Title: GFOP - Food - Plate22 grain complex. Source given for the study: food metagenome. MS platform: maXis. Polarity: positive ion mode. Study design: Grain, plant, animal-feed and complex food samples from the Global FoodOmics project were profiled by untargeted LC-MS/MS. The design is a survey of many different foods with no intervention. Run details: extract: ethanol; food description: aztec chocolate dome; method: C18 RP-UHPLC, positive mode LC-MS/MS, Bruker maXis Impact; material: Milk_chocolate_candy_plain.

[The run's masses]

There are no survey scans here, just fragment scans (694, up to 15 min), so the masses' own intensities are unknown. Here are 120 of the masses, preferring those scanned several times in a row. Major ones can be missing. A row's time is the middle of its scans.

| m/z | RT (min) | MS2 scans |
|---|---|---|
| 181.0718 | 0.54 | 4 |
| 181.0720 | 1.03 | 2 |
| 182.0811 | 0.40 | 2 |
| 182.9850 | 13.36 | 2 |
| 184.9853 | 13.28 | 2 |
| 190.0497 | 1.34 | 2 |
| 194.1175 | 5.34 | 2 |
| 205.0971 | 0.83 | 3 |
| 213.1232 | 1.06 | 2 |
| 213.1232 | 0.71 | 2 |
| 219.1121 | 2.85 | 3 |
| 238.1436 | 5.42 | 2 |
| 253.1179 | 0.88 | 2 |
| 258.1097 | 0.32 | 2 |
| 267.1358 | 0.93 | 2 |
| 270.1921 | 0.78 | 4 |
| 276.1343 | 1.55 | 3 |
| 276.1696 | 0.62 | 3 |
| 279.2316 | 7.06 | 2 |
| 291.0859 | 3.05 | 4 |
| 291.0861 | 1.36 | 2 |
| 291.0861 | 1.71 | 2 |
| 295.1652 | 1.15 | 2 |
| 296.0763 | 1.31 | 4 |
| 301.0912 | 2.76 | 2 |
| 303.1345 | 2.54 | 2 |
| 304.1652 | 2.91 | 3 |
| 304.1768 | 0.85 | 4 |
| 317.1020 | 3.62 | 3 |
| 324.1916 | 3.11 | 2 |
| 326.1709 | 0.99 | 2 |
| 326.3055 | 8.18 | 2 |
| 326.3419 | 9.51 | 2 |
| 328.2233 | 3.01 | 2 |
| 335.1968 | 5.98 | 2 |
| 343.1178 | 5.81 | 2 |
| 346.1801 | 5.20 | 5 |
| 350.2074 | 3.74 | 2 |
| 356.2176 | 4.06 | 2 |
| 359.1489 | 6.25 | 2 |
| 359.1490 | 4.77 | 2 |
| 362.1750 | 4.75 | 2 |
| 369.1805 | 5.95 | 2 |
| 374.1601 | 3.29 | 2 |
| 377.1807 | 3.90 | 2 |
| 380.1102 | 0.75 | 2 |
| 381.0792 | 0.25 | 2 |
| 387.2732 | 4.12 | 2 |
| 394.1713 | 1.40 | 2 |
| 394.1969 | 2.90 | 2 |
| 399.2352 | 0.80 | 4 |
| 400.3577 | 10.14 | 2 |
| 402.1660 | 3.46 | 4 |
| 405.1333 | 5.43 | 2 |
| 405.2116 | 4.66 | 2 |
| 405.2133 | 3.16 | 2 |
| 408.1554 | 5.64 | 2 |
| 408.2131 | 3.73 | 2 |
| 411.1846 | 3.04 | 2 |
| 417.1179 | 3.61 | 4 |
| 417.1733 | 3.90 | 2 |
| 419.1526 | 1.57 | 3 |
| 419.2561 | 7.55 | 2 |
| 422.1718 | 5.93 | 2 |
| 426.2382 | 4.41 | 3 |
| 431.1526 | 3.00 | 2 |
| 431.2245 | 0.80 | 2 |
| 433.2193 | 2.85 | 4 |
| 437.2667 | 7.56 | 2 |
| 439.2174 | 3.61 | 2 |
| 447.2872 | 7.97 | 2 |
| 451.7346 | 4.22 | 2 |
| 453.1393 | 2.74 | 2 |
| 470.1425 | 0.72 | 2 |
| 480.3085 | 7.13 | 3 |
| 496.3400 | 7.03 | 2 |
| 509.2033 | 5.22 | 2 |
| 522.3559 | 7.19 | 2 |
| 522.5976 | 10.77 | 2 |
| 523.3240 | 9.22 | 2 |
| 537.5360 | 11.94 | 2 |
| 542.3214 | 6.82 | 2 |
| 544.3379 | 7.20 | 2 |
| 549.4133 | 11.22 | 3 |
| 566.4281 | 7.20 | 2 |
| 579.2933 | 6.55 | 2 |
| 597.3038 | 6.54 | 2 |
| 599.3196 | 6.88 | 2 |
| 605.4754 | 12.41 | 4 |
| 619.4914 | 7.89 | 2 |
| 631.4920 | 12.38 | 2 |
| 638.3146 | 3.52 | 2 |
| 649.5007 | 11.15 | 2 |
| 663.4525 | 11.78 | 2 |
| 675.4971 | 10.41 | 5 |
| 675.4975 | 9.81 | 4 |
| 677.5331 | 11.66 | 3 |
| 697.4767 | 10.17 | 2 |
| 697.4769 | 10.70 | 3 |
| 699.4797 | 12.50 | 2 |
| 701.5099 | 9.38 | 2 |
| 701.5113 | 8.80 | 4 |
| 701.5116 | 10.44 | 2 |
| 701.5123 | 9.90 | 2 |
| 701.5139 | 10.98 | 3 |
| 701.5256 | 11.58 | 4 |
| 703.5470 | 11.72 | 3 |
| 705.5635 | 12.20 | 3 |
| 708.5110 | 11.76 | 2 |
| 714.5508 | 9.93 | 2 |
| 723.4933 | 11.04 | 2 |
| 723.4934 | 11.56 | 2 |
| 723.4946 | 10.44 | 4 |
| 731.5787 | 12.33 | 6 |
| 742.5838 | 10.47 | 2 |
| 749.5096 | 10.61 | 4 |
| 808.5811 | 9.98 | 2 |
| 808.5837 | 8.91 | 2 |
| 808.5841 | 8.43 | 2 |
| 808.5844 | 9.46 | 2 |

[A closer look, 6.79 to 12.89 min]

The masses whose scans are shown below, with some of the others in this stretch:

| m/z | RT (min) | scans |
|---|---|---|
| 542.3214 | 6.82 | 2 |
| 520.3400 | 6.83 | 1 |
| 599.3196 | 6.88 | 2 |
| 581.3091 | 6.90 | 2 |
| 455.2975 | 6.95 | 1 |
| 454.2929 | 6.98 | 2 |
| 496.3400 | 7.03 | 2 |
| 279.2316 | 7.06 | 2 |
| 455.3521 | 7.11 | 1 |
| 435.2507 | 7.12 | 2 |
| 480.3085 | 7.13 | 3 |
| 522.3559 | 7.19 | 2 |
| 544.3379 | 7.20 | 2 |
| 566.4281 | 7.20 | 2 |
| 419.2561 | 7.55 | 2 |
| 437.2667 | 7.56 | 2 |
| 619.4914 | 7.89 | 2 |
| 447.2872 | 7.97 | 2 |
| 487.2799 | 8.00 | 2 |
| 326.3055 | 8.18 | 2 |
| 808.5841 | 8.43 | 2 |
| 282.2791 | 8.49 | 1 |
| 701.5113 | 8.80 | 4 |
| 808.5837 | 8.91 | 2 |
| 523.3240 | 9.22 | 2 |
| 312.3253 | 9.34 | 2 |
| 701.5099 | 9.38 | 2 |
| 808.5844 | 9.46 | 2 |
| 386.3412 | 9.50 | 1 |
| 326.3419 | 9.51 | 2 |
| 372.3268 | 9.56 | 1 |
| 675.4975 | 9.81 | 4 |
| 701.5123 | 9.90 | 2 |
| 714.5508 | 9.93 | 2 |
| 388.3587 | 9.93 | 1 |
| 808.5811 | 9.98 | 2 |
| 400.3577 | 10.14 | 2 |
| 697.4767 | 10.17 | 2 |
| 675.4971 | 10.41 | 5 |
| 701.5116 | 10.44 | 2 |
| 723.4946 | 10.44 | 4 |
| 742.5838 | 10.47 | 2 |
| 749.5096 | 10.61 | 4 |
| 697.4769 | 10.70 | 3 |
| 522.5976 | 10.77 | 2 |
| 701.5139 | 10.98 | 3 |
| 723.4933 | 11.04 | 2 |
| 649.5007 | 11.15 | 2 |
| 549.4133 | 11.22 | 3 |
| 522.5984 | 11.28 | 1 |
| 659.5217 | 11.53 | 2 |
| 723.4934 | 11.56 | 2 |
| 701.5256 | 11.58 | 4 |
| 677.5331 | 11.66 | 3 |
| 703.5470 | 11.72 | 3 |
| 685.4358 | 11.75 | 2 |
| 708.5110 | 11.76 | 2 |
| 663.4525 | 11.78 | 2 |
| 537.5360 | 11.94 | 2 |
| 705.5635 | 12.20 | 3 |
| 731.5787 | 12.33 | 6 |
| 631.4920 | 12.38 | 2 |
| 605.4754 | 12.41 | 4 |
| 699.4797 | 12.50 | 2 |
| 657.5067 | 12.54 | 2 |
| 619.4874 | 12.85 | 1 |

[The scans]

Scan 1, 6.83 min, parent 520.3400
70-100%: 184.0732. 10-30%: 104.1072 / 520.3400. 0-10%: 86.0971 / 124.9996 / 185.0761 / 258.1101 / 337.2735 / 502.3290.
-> lysophosphatidylcholine; LPC 18:2; C26H50NO7P; [M+H]+.
Assigned peaks:
  520.3400 C26H51NO7P+ precursor
  502.3290 C26H49NO6P+ (loss of H2O)
  184.0732 C5H15NO4P+
  124.9996 C2H6O4P+
  104.1072 C5H14NO+
  86.0971 C5H12N+

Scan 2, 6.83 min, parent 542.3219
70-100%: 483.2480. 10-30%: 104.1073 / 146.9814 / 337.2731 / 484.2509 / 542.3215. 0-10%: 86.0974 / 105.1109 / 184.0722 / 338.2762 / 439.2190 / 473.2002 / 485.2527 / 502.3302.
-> Comes out with scan 1, and together they fit one molecule, C26H50NO7P, as [M+H]+ there and [M+Na]+ here. The ion is then C26H50NNaO7P+.
Assigned peaks:
  542.3215 C26H50NNaO7P+ precursor
  502.3302 C26H49NO6P+ (loss of HNaO)
  483.2480 C23H41NaO7P+ (loss of C3H9N)
  146.9814 C2H5NaO4P+
  104.1073 C5H14NO+

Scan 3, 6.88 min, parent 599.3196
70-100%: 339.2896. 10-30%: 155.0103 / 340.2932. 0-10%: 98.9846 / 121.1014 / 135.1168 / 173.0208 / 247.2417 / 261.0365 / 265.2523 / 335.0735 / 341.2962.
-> Likely formula C27H51O12P ([M+H]+, ion C27H52O12P+). (p = 0.99). Likely class: Glycerophospholipids.
Assigned peaks:
  339.2896 C21H39O3+
  265.2523 C18H33O+
  155.0103 C3H8O5P+
  98.9846 H4O4P+

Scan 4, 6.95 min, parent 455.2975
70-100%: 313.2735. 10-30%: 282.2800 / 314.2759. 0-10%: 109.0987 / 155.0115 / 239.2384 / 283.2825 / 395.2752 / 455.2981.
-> A weak lead: LPE 16:0, C21H44NO7P, [M+H]+. The selected precursor is its M+1 isotope peak. (p = 0.54)

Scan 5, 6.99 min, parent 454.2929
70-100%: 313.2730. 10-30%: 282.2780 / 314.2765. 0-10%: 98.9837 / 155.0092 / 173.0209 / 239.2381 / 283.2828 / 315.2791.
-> lysophosphatidylethanolamine; LPE 16:0; C21H44NO7P; [M+H]+. The spectrum gives chain length, not branching or attachment site.
Assigned peaks:
  313.2730 C19H37O3+
  282.2780 C18H36NO+

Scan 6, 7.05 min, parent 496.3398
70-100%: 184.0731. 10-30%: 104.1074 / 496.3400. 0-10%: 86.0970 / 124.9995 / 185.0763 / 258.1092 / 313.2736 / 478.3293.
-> Lipid: LPC 16:0 (C24H50NO7P, [M+H]+).
Assigned peaks:
  496.3400 C24H51NO7P+ precursor
  313.2736 C19H37O3+
  184.0731 C5H15NO4P+
  124.9995 C2H6O4P+
  104.1074 C5H14NO+
  86.0970 C5H12N+

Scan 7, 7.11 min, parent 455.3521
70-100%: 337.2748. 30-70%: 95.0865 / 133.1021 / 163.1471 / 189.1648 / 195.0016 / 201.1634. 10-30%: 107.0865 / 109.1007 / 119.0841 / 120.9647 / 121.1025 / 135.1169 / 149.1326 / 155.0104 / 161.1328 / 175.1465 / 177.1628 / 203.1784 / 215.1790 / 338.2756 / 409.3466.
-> Best ion formula, uncertain: C30H47O3+. (p = 0.54).
Assigned peaks:
  409.3466 C29H45O+ (loss of CH2O2)
  337.2748 C21H37O3+
  215.1790 C16H23+
  201.1634 C15H21+
  189.1648 C14H21+
  161.1328 C12H17+
  149.1326 C11H17+
  135.1169 C10H15+
  133.1021 C10H13+
  109.1007 C8H13+
  107.0865 C8H11+
  95.0865 C7H11+

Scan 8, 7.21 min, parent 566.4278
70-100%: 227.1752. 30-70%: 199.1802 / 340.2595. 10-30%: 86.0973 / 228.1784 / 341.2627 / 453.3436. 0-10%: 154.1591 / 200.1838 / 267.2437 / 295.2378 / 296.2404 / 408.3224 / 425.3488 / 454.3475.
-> Likely formula C30H55N5O5 ([M+H]+, ion C30H56N5O5+). (p = 0.99). Likely class: Carboxylic acids and derivatives.
Assigned peaks:
  453.3436 C24H45N4O4+
  425.3488 C23H45N4O3+
  408.3224 C23H42N3O3+
  340.2595 C18H34N3O3+
  295.2378 C17H31N2O2+
  267.2437 C16H31N2O+
  227.1752 C12H23N2O2+
  199.1802 C11H23N2O+
  86.0973 C5H12N+
Chance of each structure for C30H55N5O5 [M+H]+:
  CC(C)CC1NC(=O)C(CC(C)C)NC(=O)C(CC(C)C)NC(=O)C(CC(C)C)NC(=O)C(CC(C)C)NC1=O, p=0.19
  Viscumamide, CCC(C)C1NC(=O)C(CC(C)C)NC(=O)C(C(C)CC)NC(=O)C(CC(C)C)NC(=O)C(CC(C)C)NC1=O, p=0.13
  Clavatustide C, CCC(C)C1NC(=O)C(CC(C)C)NC(=O)C(CC(C)C)NC(=O)C(CC(C)C)NC(=O)C(C(C)CC)NC1=O, p=0.07
  Cyclo-(L-Ile-Leu-Leu-Leu-Leu), CCC(C)C1NC(=O)C(CC(C)C)NC(=O)C(CC(C)C)NC(=O)C(CC(C)C)NC(=O)C(CC(C)C)NC1=O, p=0.07
  not listed, p=0.54

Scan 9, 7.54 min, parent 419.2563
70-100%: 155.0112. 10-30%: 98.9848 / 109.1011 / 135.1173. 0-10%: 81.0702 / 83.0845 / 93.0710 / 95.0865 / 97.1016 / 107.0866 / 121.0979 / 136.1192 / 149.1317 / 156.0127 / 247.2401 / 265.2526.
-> [M+H]+ of C21H39O6P; a weak lead is CPA(18:1(9Z)/0:0), CCCCCCCCC=CCCCCCCCC(=O)OCC1COP(=O)(O)O1 or something close to it. (p = 0.50). Likely class: Glycerophospholipids.
Assigned peaks:
  265.2526 C18H33O+
  155.0112 C3H8O5P+
  149.1317 C11H17+
  135.1173 C10H15+
  109.1011 C8H13+
  98.9848 H4O4P+
  95.0865 C7H11+
  81.0702 C6H9+

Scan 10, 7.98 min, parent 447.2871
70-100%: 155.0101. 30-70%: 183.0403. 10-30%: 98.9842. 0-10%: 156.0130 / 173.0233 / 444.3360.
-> A weak lead: LPA 20:1, C23H45O7P, [M+H-H2O]+. This ion alone may not settle the call. (p = 0.54).
Assigned peaks:
  155.0101 C3H8O5P+
  98.9842 H4O4P+

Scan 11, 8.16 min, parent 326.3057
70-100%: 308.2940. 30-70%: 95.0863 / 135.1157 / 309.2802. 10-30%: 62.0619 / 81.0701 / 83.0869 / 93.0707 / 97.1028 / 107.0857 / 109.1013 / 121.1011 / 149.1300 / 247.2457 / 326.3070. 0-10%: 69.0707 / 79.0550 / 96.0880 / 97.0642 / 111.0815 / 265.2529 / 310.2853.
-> A weak lead: NAE 18:1, C20H39NO2, [M+H]+. (p = 0.52).
Assigned peaks:
  326.3070 C20H40NO2+ precursor
  309.2802 C20H37O2+ (loss of NH3)
  308.2940 C20H38NO+ (loss of H2O)
  265.2529 C18H33O+ (loss of C2H7NO)
  121.1011 C9H13+
  111.0815 C7H11O+
  109.1013 C8H13+
  107.0857 C8H11+
  97.0642 C6H9O+
  95.0863 C7H11+
  93.0707 C7H9+
  81.0701 C6H9+
  79.0550 C6H7+
  69.0707 C5H9+

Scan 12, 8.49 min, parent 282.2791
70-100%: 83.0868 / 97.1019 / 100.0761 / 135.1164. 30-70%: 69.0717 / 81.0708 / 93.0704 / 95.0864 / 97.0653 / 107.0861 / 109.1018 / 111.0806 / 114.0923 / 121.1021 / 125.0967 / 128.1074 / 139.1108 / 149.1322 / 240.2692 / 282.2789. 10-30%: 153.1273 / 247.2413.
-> A weak lead: FA 18:1 amide, C18H35NO, [M+H]+. (p = 0.51).
Assigned peaks:
  282.2789 C18H36NO+ precursor
  247.2413 C18H31+ (loss of H2O + NH3)
  240.2692 C16H34N+ (loss of C2H2O)
  153.1273 C10H17O+
  149.1322 C11H17+
  135.1164 C10H15+
  128.1074 C7H14NO+
  125.0967 C8H13O+
  121.1021 C9H13+
  114.0923 C6H12NO+
  111.0806 C7H11O+
  109.1018 C8H13+
  107.0861 C8H11+
  100.0761 C5H10NO+
  97.1019 C7H13+
  97.0653 C6H9O+
  95.0864 C7H11+
  93.0704 C7H9+
  81.0708 C6H9+

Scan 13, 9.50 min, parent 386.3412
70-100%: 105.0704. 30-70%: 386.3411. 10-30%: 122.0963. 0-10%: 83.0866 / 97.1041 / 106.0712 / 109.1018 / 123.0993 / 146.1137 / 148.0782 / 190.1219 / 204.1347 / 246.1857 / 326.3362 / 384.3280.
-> A weak lead: FA 18:1 amide of phenethylamine, C26H43NO, [M+H]+. (p = 0.52).
Assigned peaks:
  386.3411 C26H44NO+ precursor
  122.0963 C8H12N+
  105.0704 C8H9+

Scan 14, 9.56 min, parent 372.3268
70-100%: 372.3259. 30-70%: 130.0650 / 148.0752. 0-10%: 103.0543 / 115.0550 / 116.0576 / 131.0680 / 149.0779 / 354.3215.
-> Likely formula C25H41NO ([M+H]+, ion C25H42NO+). (p = 0.82).
Assigned peaks:
  372.3259 C25H42NO+ precursor
  148.0752 C9H10NO+
  130.0650 C9H8N+
  115.0550 C9H7+
  103.0543 C8H7+
Chance of each structure for C25H41NO [M+H]+:
  N-hexadecyl-3-phenylprop-2-enamide, CCCCCCCCCCCCCCCCNC(=O)C=Cc1ccccc1, p=0.21
  CCCCCCCCCCCCCCCC[N+]([O-])=CC=Cc1ccccc1 (in silico), p=0.15
  not listed, p=0.64

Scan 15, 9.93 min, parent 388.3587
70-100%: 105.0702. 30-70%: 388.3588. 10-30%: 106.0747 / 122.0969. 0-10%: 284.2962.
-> [M+H]+ of C26H45NO; a weak lead is N-(2-phenylethyl)octadecanamide, CCCCCCCCCCCCCCCCCC(=O)NCCc1ccccc1 or something close to it. This structure is predicted, not taken from a compound database. (p = 0.68). Likely class: Fatty Acyls.
Assigned peaks:
  388.3588 C26H46NO+ precursor
  284.2962 C18H38NO+
  122.0969 C8H12N+
  105.0702 C8H9+

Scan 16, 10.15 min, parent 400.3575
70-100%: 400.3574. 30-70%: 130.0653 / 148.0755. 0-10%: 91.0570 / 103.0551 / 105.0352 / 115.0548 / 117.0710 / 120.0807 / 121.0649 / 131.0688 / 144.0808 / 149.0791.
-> Tentative formulas, best first: C27H46NO+ 0.84. If right, neutral C27H45NO, [M+H]+. Assuming C27H46NO+: assigned ions: 148.0755 C9H10NO+, 130.0653 C9H8N+, 115.0548 C9H7+, 103.0551 C8H7+.

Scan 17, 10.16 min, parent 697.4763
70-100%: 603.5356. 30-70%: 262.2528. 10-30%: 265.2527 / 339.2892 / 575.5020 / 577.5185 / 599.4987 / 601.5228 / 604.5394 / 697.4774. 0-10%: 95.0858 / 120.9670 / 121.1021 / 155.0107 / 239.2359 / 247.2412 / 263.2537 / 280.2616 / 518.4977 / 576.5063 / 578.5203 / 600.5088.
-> Neutral losses: H3PO4 to 599.4987. Low-mass fragments fit 121.1021 C9H13+, 95.0858 C7H11+.

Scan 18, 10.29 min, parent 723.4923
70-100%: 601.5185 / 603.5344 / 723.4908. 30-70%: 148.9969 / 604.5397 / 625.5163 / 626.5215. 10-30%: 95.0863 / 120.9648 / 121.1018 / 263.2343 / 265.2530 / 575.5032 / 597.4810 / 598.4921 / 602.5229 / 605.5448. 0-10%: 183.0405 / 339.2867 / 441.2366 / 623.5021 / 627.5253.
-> Likely formula C39H73O8P ([M+Na]+, ion C39H73NaO8P+). (p = 0.75).
Assigned peaks:
  625.5163 C39H70NaO4+ (loss of H3PO4)
  603.5344 C37H72NaO4+
  601.5185 C37H70NaO4+
  598.4921 C37H67NaO4+•
  441.2366 C21H39NaO6P+
  339.2867 C19H40NaO3+
  265.2530 C18H33O+
  263.2343 C16H32NaO+
  148.9969 C2H7NaO4P+
  121.1018 C9H13+
  95.0863 C7H11+

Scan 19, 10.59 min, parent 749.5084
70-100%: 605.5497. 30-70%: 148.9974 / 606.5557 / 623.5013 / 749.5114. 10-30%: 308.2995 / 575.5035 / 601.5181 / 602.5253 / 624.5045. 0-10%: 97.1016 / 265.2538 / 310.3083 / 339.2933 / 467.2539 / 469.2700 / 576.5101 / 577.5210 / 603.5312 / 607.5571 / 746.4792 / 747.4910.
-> Best ion formula, uncertain: C41H75NaO8P+.

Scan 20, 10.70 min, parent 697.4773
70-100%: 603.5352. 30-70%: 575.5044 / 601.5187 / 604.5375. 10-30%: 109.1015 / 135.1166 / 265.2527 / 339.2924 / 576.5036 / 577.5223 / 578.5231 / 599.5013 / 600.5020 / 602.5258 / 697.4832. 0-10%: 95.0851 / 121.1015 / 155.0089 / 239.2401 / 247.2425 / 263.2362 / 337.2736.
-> Best ion formula, uncertain: C37H71NaO8P+. (p = 0.59).
Assigned peaks:
  697.4832 C37H71NaO8P+ precursor
  601.5187 C37H70NaO4+ (loss of HO4P)
  599.5013 C37H68NaO4+ (loss of H3PO4)
  575.5044 C35H68NaO4+
  337.2736 C21H37O3+
  265.2527 C18H33O+
  263.2362 C18H31O+
  247.2425 C18H31+
  135.1166 C10H15+
  121.1015 C9H13+
  109.1015 C8H13+
  95.0851 C7H11+

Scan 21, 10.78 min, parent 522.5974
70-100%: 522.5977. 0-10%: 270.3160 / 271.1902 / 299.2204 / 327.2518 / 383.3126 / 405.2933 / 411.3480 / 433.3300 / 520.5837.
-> Ion formula C36H76N+; adduct and structure open.

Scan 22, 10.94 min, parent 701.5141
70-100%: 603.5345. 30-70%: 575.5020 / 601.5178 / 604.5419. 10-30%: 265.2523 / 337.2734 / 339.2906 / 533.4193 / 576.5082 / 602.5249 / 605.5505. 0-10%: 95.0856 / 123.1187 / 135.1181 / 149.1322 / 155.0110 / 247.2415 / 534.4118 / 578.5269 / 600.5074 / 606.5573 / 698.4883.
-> Likely formula C39H73O8P ([M+H]+, ion C39H74O8P+). (p = 0.96).
Assigned peaks:
  605.5505 C39H73O4+ (loss of HO4P)
  604.5419 C39H72O4+•
  603.5345 C39H71O4+ (loss of H3PO4)
  602.5249 C39H70O4+•
  601.5178 C39H69O4+
  575.5020 C37H67O4+
  533.4193 C33H57O5+
  339.2906 C21H39O3+
  337.2734 C21H37O3+
  265.2523 C18H33O+
  247.2415 C18H31+
  155.0110 C3H8O5P+
  149.1322 C11H17+
  95.0856 C7H11+

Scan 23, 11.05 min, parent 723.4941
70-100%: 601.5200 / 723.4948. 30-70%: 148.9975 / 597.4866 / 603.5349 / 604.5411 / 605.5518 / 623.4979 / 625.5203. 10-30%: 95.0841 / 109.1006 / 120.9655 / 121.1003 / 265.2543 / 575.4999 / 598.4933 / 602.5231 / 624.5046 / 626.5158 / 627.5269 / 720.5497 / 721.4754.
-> Appears at about the same time as scan 22, and together they fit one molecule, C39H73O8P, as [M+H]+ there and [M+Na]+ here. That would make the ion C39H73NaO8P+.
Assigned peaks:
  723.4948 C39H73NaO8P+ precursor
  625.5203 C39H70NaO4+ (loss of H3PO4)
  603.5349 C37H72NaO4+
  601.5200 C37H70NaO4+
  598.4933 C37H67NaO4+•
  575.4999 C35H68NaO4+
  148.9975 C2H7NaO4P+
  121.1003 C9H13+
  109.1006 C8H13+

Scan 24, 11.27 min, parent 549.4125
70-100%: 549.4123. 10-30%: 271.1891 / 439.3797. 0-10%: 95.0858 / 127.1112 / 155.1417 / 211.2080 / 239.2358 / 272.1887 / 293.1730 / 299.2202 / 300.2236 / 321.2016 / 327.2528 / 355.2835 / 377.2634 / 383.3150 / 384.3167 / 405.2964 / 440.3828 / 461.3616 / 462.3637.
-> Best ion formula, uncertain: C31H58NaO6+.
Assigned peaks:
  549.4123 C31H58NaO6+ precursor
  439.3797 C27H51O4+
  405.2964 C23H42NaO4+
  327.2528 C19H35O4+
  299.2202 C15H32NaO4+
  293.1730 C15H26NaO4+
  271.1891 C13H28NaO4+
  127.1112 C8H15O+
  95.0858 C7H11+

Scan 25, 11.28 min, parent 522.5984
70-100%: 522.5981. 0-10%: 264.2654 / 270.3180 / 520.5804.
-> Ion formula C36H76N+; adduct and structure open.

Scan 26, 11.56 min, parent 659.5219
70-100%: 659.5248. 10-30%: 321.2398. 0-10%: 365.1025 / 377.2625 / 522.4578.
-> Best ion formula, uncertain: C39H72NaO6+.

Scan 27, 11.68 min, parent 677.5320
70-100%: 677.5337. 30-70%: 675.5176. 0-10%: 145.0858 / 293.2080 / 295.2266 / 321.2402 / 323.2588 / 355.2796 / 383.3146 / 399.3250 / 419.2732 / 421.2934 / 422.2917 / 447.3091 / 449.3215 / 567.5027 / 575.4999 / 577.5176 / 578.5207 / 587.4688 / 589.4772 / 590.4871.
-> Best ion formula, uncertain: C39H74NaO7+.

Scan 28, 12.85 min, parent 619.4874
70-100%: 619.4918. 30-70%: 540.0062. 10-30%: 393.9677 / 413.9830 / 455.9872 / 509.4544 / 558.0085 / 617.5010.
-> Ion formula C36H68NaO6+; adduct and structure open.

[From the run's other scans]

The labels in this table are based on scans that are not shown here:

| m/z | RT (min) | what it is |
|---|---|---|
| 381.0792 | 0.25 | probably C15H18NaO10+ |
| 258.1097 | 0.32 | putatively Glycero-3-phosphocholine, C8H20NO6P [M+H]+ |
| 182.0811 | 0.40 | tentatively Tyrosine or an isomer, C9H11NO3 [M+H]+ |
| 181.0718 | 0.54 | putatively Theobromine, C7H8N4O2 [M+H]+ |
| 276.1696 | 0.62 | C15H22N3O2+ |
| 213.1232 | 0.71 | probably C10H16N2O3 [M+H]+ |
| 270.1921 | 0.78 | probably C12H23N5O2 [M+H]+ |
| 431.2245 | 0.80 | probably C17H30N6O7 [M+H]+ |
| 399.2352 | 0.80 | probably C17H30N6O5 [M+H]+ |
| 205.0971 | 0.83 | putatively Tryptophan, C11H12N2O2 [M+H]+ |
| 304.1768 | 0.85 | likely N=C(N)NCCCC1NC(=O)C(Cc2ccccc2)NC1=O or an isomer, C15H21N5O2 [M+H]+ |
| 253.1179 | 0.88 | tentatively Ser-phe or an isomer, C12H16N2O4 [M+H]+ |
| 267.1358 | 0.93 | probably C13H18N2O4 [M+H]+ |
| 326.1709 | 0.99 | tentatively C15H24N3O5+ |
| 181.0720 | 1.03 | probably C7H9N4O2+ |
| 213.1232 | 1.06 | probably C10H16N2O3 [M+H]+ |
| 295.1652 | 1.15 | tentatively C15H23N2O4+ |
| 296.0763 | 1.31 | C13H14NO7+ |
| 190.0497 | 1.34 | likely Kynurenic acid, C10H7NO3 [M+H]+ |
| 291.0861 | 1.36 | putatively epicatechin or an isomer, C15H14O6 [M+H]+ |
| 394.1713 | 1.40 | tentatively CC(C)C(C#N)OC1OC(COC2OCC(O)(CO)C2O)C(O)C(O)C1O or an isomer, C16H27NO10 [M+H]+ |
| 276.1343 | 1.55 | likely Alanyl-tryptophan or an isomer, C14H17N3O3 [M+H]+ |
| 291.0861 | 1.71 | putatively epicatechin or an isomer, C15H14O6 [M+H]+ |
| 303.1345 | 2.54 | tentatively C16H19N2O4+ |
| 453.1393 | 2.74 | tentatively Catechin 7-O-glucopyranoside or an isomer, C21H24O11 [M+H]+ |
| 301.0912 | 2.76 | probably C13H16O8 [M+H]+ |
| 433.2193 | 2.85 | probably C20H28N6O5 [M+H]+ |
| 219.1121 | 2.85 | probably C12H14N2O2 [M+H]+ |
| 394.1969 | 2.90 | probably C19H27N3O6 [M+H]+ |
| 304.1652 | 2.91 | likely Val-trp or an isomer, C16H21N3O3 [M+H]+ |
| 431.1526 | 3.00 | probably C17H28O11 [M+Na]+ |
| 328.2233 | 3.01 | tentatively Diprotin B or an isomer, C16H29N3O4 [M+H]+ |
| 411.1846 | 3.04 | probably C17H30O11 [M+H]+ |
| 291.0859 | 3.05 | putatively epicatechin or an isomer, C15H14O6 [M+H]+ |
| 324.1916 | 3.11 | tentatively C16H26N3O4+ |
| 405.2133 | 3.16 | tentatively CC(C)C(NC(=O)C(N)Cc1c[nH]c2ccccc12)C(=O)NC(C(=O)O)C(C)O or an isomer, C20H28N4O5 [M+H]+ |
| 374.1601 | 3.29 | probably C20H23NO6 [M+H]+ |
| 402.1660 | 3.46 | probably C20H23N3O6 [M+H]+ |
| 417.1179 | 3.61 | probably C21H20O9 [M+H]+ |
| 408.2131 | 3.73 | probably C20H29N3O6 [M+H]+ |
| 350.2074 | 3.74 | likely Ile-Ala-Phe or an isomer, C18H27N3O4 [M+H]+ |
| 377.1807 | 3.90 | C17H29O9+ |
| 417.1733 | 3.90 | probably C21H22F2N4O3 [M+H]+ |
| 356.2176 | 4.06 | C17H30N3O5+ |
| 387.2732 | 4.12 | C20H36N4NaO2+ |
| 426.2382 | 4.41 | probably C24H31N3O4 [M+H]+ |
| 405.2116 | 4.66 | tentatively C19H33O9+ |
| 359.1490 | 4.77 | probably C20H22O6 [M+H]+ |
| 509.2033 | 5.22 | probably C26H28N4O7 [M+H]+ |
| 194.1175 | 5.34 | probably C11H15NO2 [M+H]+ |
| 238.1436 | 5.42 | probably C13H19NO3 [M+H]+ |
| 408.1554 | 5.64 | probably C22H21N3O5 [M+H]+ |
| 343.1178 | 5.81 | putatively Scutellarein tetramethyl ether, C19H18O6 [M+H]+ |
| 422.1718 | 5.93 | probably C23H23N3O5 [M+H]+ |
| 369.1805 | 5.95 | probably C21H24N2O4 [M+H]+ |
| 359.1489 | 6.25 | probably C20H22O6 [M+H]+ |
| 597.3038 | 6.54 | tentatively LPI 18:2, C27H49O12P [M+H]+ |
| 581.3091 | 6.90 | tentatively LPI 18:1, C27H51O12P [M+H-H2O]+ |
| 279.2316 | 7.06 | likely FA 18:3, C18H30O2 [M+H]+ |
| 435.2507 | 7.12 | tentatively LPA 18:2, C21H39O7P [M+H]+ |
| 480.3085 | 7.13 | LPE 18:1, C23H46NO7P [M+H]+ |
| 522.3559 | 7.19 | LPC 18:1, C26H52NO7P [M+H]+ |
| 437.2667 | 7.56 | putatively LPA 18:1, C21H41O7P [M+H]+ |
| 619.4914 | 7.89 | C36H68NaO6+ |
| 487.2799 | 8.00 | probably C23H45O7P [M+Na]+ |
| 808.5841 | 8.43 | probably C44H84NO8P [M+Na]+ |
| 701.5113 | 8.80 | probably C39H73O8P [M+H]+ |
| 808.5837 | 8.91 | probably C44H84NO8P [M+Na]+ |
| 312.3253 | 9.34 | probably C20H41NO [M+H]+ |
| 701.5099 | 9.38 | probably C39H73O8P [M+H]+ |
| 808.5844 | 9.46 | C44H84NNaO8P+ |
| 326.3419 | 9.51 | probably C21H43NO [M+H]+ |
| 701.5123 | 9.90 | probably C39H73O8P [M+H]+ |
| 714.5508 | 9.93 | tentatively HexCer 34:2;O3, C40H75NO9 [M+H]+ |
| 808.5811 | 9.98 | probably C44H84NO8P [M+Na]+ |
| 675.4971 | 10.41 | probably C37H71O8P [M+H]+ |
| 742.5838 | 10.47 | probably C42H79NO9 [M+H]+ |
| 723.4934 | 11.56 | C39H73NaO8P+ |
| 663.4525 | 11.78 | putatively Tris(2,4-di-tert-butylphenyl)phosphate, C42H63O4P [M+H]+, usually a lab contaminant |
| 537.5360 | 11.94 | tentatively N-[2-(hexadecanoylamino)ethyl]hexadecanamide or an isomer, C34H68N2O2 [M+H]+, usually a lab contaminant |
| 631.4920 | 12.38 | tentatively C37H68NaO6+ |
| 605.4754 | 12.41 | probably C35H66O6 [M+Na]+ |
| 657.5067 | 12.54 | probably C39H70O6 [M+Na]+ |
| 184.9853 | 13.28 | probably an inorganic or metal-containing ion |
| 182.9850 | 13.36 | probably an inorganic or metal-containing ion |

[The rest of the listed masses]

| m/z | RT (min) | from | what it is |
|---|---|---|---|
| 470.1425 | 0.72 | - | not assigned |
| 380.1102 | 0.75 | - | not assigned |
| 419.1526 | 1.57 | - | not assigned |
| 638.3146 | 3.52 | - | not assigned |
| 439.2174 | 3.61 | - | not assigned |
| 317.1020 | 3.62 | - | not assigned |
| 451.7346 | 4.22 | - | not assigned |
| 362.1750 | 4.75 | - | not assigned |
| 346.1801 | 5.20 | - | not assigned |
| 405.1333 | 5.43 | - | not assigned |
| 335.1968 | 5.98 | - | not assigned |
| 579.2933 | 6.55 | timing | probably [M+H-H2O]+ of the molecule that gives 597.3038 (tentatively LPI 18:2) |
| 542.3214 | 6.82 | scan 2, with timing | probably [M+Na]+ of the molecule that gives 520.3400 (LPC 18:2) |
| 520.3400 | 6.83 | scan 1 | LPC 18:2, C26H50NO7P [M+H]+ |
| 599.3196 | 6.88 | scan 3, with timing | probably [M+H]+ of the molecule that gives 581.3091 (tentatively LPI 18:1) |
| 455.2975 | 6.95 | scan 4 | perhaps an isotope peak of C21H45NO7P+ |
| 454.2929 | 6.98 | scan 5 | LPE 16:0, C21H44NO7P [M+H]+ |
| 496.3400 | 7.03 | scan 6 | LPC 16:0, C24H50NO7P [M+H]+ |
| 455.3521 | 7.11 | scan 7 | tentatively C30H47O3+ |
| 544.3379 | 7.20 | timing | probably [M+Na]+ of the molecule that gives 522.3559 (LPC 18:1) |
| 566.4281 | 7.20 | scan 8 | probably C30H55N5O5 [M+H]+ |
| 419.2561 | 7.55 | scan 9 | tentatively CPA(18:1(9Z)/0:0) or an isomer, C21H39O6P [M+H]+ |
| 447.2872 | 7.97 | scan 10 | tentatively LPA 20:1, C23H45O7P [M+H-H2O]+ |
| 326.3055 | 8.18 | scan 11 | tentatively NAE 18:1, C20H39NO2 [M+H]+ |
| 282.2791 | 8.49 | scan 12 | tentatively FA 18:1 amide, C18H35NO [M+H]+, usually a lab contaminant |
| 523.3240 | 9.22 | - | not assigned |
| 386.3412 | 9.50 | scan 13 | tentatively FA 18:1 amide of phenethylamine, C26H43NO [M+H]+ |
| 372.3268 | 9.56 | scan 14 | probably C25H41NO [M+H]+ |
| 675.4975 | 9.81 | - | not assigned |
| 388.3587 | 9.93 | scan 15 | tentatively N-(2-phenylethyl)octadecanamide or an isomer, C26H45NO [M+H]+ |
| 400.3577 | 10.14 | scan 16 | not assigned |
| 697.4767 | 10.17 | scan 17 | not assigned |
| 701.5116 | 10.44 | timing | probably [M+H]+ of the molecule that gives 723.4946 (C39H73O8P) |
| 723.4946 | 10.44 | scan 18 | probably C39H73O8P [M+Na]+ |
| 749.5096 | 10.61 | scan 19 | tentatively C41H75NaO8P+ |
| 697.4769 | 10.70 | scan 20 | tentatively C37H71NaO8P+ |
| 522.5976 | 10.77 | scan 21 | probably C36H76N+ |
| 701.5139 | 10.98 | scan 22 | probably C39H73O8P [M+H]+ |
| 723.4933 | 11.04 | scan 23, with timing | probably [M+Na]+ of the molecule that gives 701.5139 (C39H73O8P) |
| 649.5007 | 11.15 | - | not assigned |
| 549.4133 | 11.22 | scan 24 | tentatively C31H58NaO6+ |
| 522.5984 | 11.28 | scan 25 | probably C36H76N+ |
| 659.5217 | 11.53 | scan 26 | tentatively C39H72NaO6+ |
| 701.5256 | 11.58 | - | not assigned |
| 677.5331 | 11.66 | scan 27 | tentatively C39H74NaO7+ |
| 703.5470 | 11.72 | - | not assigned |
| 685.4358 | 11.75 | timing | probably [M+Na]+ of the molecule that gives 663.4525 (putatively Tris(2,4-di-tert-butylphenyl)phosphate), usually a lab contaminant |
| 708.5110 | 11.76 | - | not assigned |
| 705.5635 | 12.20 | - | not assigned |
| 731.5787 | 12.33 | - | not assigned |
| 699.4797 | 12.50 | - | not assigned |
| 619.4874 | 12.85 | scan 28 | probably C36H68NaO6+ |

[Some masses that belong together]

- At 6.54 min, 2 masses probably come from one molecule, tentatively LPI 18:2 (C27H49O12P): 597.3038 [M+H]+ and 579.2933 [M+H-H2O]+.
- At 6.83 min, 2 masses probably come from one molecule, LPC 18:2 (C26H50NO7P): 520.3400 [M+H]+ and 542.3214 [M+Na]+.
- At 6.90 min, 2 masses probably come from one molecule, tentatively LPI 18:1 (C27H51O12P): 581.3091 [M+H-H2O]+ and 599.3196 [M+H]+.
- At 7.19 min, 2 masses probably come from one molecule, LPC 18:1 (C26H52NO7P): 522.3559 [M+H]+ and 544.3379 [M+Na]+.
- At 10.44 min, 2 masses probably come from one molecule, C39H73O8P: 723.4946 [M+Na]+ and 701.5116 [M+H]+.
- At 10.98 min, 2 masses probably come from one molecule, C39H73O8P: 701.5139 [M+H]+ and 723.4933 [M+Na]+.
- At 11.78 min, 2 masses probably come from one molecule, putatively Tris(2,4-di-tert-butylphenyl)phosphate (C42H63O4P), usually a lab contaminant: 663.4525 [M+H]+ and 685.4358 [M+Na]+.